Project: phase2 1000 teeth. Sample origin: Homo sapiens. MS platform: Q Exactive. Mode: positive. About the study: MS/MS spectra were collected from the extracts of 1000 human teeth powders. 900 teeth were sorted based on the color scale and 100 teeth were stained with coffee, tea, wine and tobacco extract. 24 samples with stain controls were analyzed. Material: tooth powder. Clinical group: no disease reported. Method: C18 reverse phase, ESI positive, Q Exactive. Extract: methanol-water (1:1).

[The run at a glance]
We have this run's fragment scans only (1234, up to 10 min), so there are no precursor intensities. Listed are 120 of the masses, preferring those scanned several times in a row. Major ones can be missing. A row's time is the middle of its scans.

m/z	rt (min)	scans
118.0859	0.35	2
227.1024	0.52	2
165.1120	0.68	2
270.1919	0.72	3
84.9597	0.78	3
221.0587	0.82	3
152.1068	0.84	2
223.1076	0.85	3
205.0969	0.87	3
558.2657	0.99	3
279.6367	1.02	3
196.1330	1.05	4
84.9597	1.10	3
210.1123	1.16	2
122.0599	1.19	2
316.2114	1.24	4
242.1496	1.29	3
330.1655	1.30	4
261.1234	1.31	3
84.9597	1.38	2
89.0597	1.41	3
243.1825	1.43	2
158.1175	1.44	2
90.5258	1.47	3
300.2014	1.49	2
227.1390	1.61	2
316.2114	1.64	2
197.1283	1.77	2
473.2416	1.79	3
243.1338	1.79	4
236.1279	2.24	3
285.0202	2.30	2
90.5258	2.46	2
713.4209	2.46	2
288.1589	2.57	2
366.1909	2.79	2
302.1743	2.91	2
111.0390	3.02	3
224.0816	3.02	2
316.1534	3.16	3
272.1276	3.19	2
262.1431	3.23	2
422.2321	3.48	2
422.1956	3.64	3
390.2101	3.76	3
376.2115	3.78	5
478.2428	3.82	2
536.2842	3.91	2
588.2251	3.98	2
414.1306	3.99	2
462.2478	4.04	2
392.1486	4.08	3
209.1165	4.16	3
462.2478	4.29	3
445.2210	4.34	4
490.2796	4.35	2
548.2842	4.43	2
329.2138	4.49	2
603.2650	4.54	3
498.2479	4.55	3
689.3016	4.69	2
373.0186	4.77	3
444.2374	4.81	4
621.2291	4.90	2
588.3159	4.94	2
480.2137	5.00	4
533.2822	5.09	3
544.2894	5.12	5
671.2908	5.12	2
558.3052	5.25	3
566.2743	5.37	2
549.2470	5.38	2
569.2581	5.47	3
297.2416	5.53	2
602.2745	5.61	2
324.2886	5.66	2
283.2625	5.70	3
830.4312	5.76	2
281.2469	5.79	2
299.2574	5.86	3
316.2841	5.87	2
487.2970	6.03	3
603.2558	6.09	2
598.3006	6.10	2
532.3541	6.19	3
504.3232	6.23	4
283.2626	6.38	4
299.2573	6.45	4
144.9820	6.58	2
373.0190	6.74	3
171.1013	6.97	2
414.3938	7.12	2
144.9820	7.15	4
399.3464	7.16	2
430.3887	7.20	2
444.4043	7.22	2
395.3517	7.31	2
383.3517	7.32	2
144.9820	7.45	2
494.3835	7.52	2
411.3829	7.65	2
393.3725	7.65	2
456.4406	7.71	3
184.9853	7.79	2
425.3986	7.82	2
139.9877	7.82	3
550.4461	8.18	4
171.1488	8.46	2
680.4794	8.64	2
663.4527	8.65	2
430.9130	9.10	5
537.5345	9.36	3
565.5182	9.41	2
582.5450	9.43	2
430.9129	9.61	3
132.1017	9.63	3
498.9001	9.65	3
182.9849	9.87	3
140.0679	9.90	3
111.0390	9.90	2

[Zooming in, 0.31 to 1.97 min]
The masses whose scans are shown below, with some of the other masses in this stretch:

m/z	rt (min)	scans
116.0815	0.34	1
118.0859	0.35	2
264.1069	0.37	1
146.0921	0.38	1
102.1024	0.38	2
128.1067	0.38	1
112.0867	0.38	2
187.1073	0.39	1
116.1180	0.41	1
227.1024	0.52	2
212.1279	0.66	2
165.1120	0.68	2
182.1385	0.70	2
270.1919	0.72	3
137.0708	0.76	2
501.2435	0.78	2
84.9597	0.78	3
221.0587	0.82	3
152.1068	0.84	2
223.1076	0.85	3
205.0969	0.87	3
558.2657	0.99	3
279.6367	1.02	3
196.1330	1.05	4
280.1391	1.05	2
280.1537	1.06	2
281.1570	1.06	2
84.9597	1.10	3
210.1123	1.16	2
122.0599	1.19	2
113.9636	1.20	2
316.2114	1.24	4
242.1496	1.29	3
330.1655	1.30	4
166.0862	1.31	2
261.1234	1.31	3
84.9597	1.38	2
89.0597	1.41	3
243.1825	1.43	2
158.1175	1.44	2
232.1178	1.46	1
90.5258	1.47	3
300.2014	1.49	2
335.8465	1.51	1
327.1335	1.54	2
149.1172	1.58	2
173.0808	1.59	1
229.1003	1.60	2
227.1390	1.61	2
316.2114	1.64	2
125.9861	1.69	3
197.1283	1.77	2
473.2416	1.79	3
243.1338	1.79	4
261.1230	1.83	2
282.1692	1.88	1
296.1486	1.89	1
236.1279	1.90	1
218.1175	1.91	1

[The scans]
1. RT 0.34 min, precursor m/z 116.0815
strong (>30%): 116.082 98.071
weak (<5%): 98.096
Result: C4H10N3O+; most likely C4H9N3O as [M+H]+. No structure assigned. Confidence 0.96.
Annotated peaks:
98.071 C4H8N3+
116.082 C4H10N3O+ precursor

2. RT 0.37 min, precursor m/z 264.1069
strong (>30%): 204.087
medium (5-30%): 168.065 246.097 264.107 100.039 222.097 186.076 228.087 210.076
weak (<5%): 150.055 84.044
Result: Composition C10H18NO7+; not identified further. Confidence 0.98.
Annotated peaks:
100.039 C4H6NO2+
168.065 C8H10NO3+
186.076 C8H12NO4+
204.087 C8H14NO5+
210.076 C10H12NO4+
222.097 C8H16NO6+
228.087 C10H14NO5+
246.097 C10H16NO6+
264.107 C10H18NO7+ precursor

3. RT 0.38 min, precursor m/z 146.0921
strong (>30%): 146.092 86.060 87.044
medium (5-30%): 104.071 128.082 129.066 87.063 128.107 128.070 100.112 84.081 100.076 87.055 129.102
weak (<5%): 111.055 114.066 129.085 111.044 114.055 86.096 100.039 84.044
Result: C5H12N3O2+; most likely C5H11N3O2 as [M+H]+. No structure assigned. Confidence 0.99.
Annotated peaks:
86.060 C4H8NO+
87.044 C4H7O2+
87.055 C3H7N2O+
104.071 C4H10NO2+
111.055 C5H7N2O+
114.066 C4H8N3O+
128.082 C5H10N3O+
129.066 C5H9N2O2+
146.092 C5H12N3O2+ precursor
Candidates for C5H11N3O2 [M+H]+, with the chance of each:
50% 4-guanidinobutanoic acid, NC(N)=NCCCC(=O)O
8% 4-(hydrazinylmethylideneamino)butanoic acid, NN=CNCCCC(=O)O
42% not listed

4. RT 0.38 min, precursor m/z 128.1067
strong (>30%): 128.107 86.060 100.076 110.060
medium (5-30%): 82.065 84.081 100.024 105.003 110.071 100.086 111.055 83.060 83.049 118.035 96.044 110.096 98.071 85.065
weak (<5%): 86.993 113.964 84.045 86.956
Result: Composition C7H14NO+; not identified further. Confidence 1.00.
Annotated peaks:
82.065 C5H8N+
83.049 C5H7O+
84.045 C4H6NO+
84.081 C5H10N+
85.065 C5H9O+
86.060 C4H8NO+
100.076 C5H10NO+
110.096 C7H12N+
128.107 C7H14NO+ precursor

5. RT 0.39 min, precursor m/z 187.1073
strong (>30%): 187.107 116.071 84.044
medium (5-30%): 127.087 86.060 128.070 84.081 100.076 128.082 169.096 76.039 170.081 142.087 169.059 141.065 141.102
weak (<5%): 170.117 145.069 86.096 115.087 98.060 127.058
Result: C8H15N2O3+; most likely C8H14N2O3 as [M+H]+. No structure assigned. Confidence 0.76. Likely class: Carboxylic acids and derivatives.
Annotated peaks:
76.039 C2H6NO2+
84.044 C4H6NO+
84.081 C5H10N+
86.060 C4H8NO+
86.096 C5H12N+
98.060 C5H8NO+
100.076 C5H10NO+
115.087 C5H11N2O+
116.071 C5H10NO2+
127.087 C6H11N2O+
128.070 C6H10NO2+
141.065 C6H9N2O2+
141.102 C7H13N2O+
142.087 C7H12NO2+
170.081 C8H12NO3+
187.107 C8H15N2O3+ precursor

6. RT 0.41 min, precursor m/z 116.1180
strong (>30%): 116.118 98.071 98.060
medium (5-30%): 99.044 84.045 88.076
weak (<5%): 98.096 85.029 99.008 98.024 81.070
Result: Composition C5H14N3+; not identified further. This ion alone may not settle the call.

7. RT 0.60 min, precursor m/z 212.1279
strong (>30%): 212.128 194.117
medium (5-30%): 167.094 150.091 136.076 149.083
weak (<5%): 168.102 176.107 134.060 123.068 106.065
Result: C11H18NO3+; most likely C11H17NO3 as [M+H]+. No structure assigned. Confidence 1.00.
Annotated peaks:
134.060 C8H8NO+
136.076 C8H10NO+
149.083 C9H11NO+•
150.091 C9H12NO+
167.094 C9H13NO2+•
168.102 C9H14NO2+
176.107 C11H14NO+
194.117 C11H16NO2+
212.128 C11H18NO3+ precursor
Candidates for C11H17NO3 [M+H]+, with the chance of each:
17% 5-[bis(2-hydroxyethyl)amino]-2-methylphenol, Cc1ccc(N(CCO)CCO)cc1O
7% Cc1ccc(O)c(N(CCO)CCO)c1 (in silico)
3% Cc1ccc(N(CCO)CCO)c(O)c1 (in silico)
73% not listed

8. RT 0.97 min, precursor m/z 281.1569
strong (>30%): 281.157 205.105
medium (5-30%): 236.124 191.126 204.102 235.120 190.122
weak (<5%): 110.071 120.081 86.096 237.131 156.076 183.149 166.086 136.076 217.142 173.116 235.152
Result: Ion formula probably C15H22NO4+. The selected precursor is its M+1 isotope peak.

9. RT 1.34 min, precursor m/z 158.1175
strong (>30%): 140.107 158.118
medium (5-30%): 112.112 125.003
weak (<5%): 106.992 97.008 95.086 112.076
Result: C8H16NO2+; most likely C8H15NO2 as [M+H]+. No structure assigned. Confidence 0.87.
Annotated peaks:
95.086 C7H11+
112.112 C7H14N+
140.107 C8H14NO+
158.118 C8H16NO2+ precursor
Candidates for C8H15NO2 [M+H]+, with the chance of each:
25% 1-[(2S)-2-hydroxypropyl]piperidin-2-one, CC(O)CN1CCCCC1=O
75% not listed

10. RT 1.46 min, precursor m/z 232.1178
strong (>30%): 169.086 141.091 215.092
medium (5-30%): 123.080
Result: Composition C10H18NO5+; not identified further. Confidence 1.00.
Annotated peaks:
123.080 C8H11O+
141.091 C8H13O2+
169.086 C9H13O3+
215.092 C10H15O5+

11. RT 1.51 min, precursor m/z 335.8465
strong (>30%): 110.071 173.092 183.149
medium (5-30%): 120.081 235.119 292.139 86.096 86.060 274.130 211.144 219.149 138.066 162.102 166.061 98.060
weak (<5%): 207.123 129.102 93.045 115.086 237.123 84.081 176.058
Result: Low-mass fragments fit 120.081 C8H10N+, 110.071 C5H8N3+, 98.060 C5H8NO+, 86.096 C5H12N+, 86.060 C4H8NO+. Formula: undetermined. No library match.

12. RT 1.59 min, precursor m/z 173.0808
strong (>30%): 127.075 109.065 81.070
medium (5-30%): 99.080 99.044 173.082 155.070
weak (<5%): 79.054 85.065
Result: C8H13O4+; most likely C8H12O4 as [M+H]+. No structure assigned. Confidence 0.84.
Annotated peaks:
81.070 C6H9+
99.044 C5H7O2+
99.080 C6H11O+
109.065 C7H9O+
127.075 C7H11O2+
155.070 C8H11O3+
173.082 C8H13O4+ precursor

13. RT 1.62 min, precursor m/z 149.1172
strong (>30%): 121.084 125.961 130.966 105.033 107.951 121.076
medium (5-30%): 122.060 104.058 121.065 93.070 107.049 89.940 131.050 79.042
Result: Composition C7H17O3+; not identified further. This scan alone may not settle the call.

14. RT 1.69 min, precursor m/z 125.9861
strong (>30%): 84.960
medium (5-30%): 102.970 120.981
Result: Probably not a sample metabolite as such: calcium adduct ion, CaC3H4NO2+. Confidence 0.65.

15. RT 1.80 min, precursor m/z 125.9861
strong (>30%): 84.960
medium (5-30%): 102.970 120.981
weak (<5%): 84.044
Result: Probably not a sample metabolite as such: calcium adduct ion, CaC3H4NO2+. Confidence 0.65.

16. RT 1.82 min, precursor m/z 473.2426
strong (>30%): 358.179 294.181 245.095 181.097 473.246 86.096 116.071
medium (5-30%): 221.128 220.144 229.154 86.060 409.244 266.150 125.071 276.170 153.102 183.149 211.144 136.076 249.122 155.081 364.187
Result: Low-mass fragments fit 155.081 C7H11N2O2+, 153.102 C8H13N2O+, 136.076 C8H10NO+, 125.071 C6H9N2O+, 116.071 C5H10NO2+, 86.096 C5H12N+, 86.060 C4H8NO+. Formula candidates: C21H37N4O6S+, score 0.36. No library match.

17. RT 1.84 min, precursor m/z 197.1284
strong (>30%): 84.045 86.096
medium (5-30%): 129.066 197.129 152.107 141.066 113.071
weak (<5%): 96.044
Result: Composition C10H17N2O2+; not identified further. Confidence 0.93. Likely class: Carboxylic acids and derivatives.
Annotated peaks:
84.045 C4H6NO+
86.096 C5H12N+
96.044 C5H6NO+
113.071 C5H9N2O+
129.066 C5H9N2O2+
141.066 C6H9N2O2+
152.107 C9H14NO+
197.129 C10H17N2O2+ precursor

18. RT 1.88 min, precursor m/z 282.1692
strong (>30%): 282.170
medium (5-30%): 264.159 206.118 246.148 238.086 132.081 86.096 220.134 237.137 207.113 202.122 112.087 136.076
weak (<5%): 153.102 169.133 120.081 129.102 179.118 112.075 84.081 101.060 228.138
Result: C15H24NO4+; most likely C15H23NO4 as [M+H]+. No structure assigned. Confidence 0.99.
Annotated peaks:
84.081 C5H10N+
86.096 C5H12N+
101.060 C5H9O2+
112.075 C6H10NO+
120.081 C8H10N+
132.081 C9H10N+
136.076 C8H10NO+
202.122 C13H16NO+
206.118 C12H16NO2+
220.134 C13H18NO2+
228.138 C15H18NO+
237.137 C13H19NO3+•
246.148 C15H20NO2+
264.159 C15H22NO3+
282.170 C15H24NO4+ precursor
Candidates for C15H23NO4 [M+H]+, with the chance of each:
47% ethyl 4-[bis(2-hydroxypropyl)amino]benzoate, CCOC(=O)c1ccc(N(CC(C)O)CC(C)O)cc1
4% methyl 4-[4-[bis(2-hydroxyethyl)amino]phenyl]butanoate, COC(=O)CCCc1ccc(N(CCO)CCO)cc1
3% O=C(O)CCCc1ccc(N(CCO)CCCO)cc1 (in silico)
46% not listed

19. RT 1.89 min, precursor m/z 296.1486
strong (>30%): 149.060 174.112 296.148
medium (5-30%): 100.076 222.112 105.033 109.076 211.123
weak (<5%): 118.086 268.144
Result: C15H22NO5+; most likely C15H21NO5 as [M+H]+. No structure assigned. Confidence 0.86. Likely class: Benzene and substituted derivatives.
Annotated peaks:
100.076 C5H10NO+
105.033 C7H5O+
118.086 C5H12NO2+
149.060 C9H9O2+
174.112 C8H16NO3+
222.112 C12H16NO3+
296.148 C15H22NO5+ precursor

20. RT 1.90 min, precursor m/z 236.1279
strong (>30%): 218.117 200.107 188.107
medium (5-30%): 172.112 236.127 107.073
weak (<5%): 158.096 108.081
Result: C13H18NO3+; most likely C13H17NO3 as [M+H]+. No structure assigned. Confidence 0.94.
Annotated peaks:
172.112 C12H14N+
188.107 C12H14NO+
200.107 C13H14NO+
218.117 C13H16NO2+
236.127 C13H18NO3+ precursor

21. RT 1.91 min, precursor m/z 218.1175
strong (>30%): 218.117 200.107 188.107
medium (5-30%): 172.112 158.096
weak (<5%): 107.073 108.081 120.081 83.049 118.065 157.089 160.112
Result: Elutes with scan 20, and together they fit one molecule, C13H17NO3, as [M+H]+ there and [M+H-H2O]+ here. So this ion is probably C13H16NO2+.
Annotated peaks:
83.049 C5H7O+
108.081 C7H10N+
118.065 C8H8N+
120.081 C8H10N+
158.096 C11H12N+
172.112 C12H14N+
188.107 C12H14NO+
200.107 C13H14NO+
218.117 C13H16NO2+ precursor

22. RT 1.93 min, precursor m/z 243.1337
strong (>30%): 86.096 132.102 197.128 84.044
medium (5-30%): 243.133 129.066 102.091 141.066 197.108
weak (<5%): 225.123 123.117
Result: C11H19N2O4+; most likely C11H18N2O4 as [M+H]+. No structure assigned. Confidence 0.82. Likely class: Carboxylic acids and derivatives.
Annotated peaks:
84.044 C4H6NO+
86.096 C5H12N+
102.091 C5H12NO+
129.066 C5H9N2O2+
132.102 C6H14NO2+
141.066 C6H9N2O2+
197.128 C10H17N2O2+
243.133 C11H19N2O4+ precursor
Candidates for C11H18N2O4 [M+H]+, with the chance of each:
7% 3-(5-butan-2-yl-3,6-dioxopiperazin-2-yl)propanoic acid, CCC(C)C1NC(=O)C(CCC(=O)O)NC1=O
6% PyroglutamylIsoleucine, CCC(C)C(NC(=O)C1CCC(=O)N1)C(=O)O
5% Pyroglutamylleucine, CC(C)CC(NC(=O)C1CCC(=O)N1)C(=O)O
82% not listed

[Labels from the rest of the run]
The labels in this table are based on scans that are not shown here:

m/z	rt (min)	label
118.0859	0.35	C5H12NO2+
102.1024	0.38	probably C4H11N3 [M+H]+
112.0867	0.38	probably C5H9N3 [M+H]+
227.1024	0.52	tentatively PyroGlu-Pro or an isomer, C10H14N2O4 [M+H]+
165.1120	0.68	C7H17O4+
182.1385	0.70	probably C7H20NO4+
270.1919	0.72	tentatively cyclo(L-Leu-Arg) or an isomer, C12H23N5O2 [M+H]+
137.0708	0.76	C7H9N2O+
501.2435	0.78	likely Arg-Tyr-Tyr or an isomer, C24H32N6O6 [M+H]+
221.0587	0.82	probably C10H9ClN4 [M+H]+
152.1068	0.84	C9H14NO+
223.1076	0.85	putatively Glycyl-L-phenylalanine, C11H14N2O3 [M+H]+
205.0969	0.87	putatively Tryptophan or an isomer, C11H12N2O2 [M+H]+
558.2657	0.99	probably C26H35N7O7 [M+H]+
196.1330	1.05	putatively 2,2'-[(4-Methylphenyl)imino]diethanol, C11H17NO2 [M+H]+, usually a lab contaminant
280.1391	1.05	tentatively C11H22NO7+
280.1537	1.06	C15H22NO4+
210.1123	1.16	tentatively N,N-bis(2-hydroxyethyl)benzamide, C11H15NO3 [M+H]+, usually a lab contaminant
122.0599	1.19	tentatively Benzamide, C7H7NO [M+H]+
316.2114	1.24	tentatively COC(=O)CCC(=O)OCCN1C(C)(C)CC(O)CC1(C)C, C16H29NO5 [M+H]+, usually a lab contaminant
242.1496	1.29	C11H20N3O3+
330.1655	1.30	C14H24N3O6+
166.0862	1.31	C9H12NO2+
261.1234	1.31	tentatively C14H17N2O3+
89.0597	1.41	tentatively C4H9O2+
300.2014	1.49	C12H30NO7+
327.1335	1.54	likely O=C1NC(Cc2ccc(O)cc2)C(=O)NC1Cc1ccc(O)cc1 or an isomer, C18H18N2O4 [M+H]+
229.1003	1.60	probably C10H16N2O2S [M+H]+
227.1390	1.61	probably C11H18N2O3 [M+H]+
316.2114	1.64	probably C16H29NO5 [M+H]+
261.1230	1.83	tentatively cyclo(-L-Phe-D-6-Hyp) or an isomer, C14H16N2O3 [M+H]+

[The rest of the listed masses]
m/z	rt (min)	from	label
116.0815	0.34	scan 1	probably C4H9N3O [M+H]+
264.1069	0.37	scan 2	C10H18NO7+
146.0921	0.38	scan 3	probably C5H11N3O2 [M+H]+
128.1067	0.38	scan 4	C7H14NO+
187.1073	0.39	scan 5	probably C8H14N2O3 [M+H]+
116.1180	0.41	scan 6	probably C5H14N3+
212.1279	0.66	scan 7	probably C11H17NO3 [M+H]+
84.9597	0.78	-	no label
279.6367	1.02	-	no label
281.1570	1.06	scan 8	perhaps an isotope peak of C15H22NO4+
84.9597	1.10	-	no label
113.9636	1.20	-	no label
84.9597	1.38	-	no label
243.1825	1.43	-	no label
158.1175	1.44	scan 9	probably C8H15NO2 [M+H]+
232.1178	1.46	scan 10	C10H18NO5+
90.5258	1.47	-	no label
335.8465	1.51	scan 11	no label
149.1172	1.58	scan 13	probably C7H17O3+
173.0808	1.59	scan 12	probably C8H12O4 [M+H]+
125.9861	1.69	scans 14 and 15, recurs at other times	probably a calcium adduct ion (perhaps background, or a peak's tail)
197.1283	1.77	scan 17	C10H17N2O2+
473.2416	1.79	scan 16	no label
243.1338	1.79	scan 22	probably C11H18N2O4 [M+H]+
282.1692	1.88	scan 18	probably C15H23NO4 [M+H]+
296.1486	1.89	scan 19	probably C15H21NO5 [M+H]+
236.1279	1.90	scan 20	probably C13H17NO3 [M+H]+
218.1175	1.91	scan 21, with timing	probably [M+H-H2O]+ of the molecule that gives 236.1279 (C13H17NO3)

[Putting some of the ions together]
- At 1.90 min, 2 masses probably come from one molecule, C13H17NO3: 236.1279 [M+H]+ and 218.1175 [M+H-H2O]+.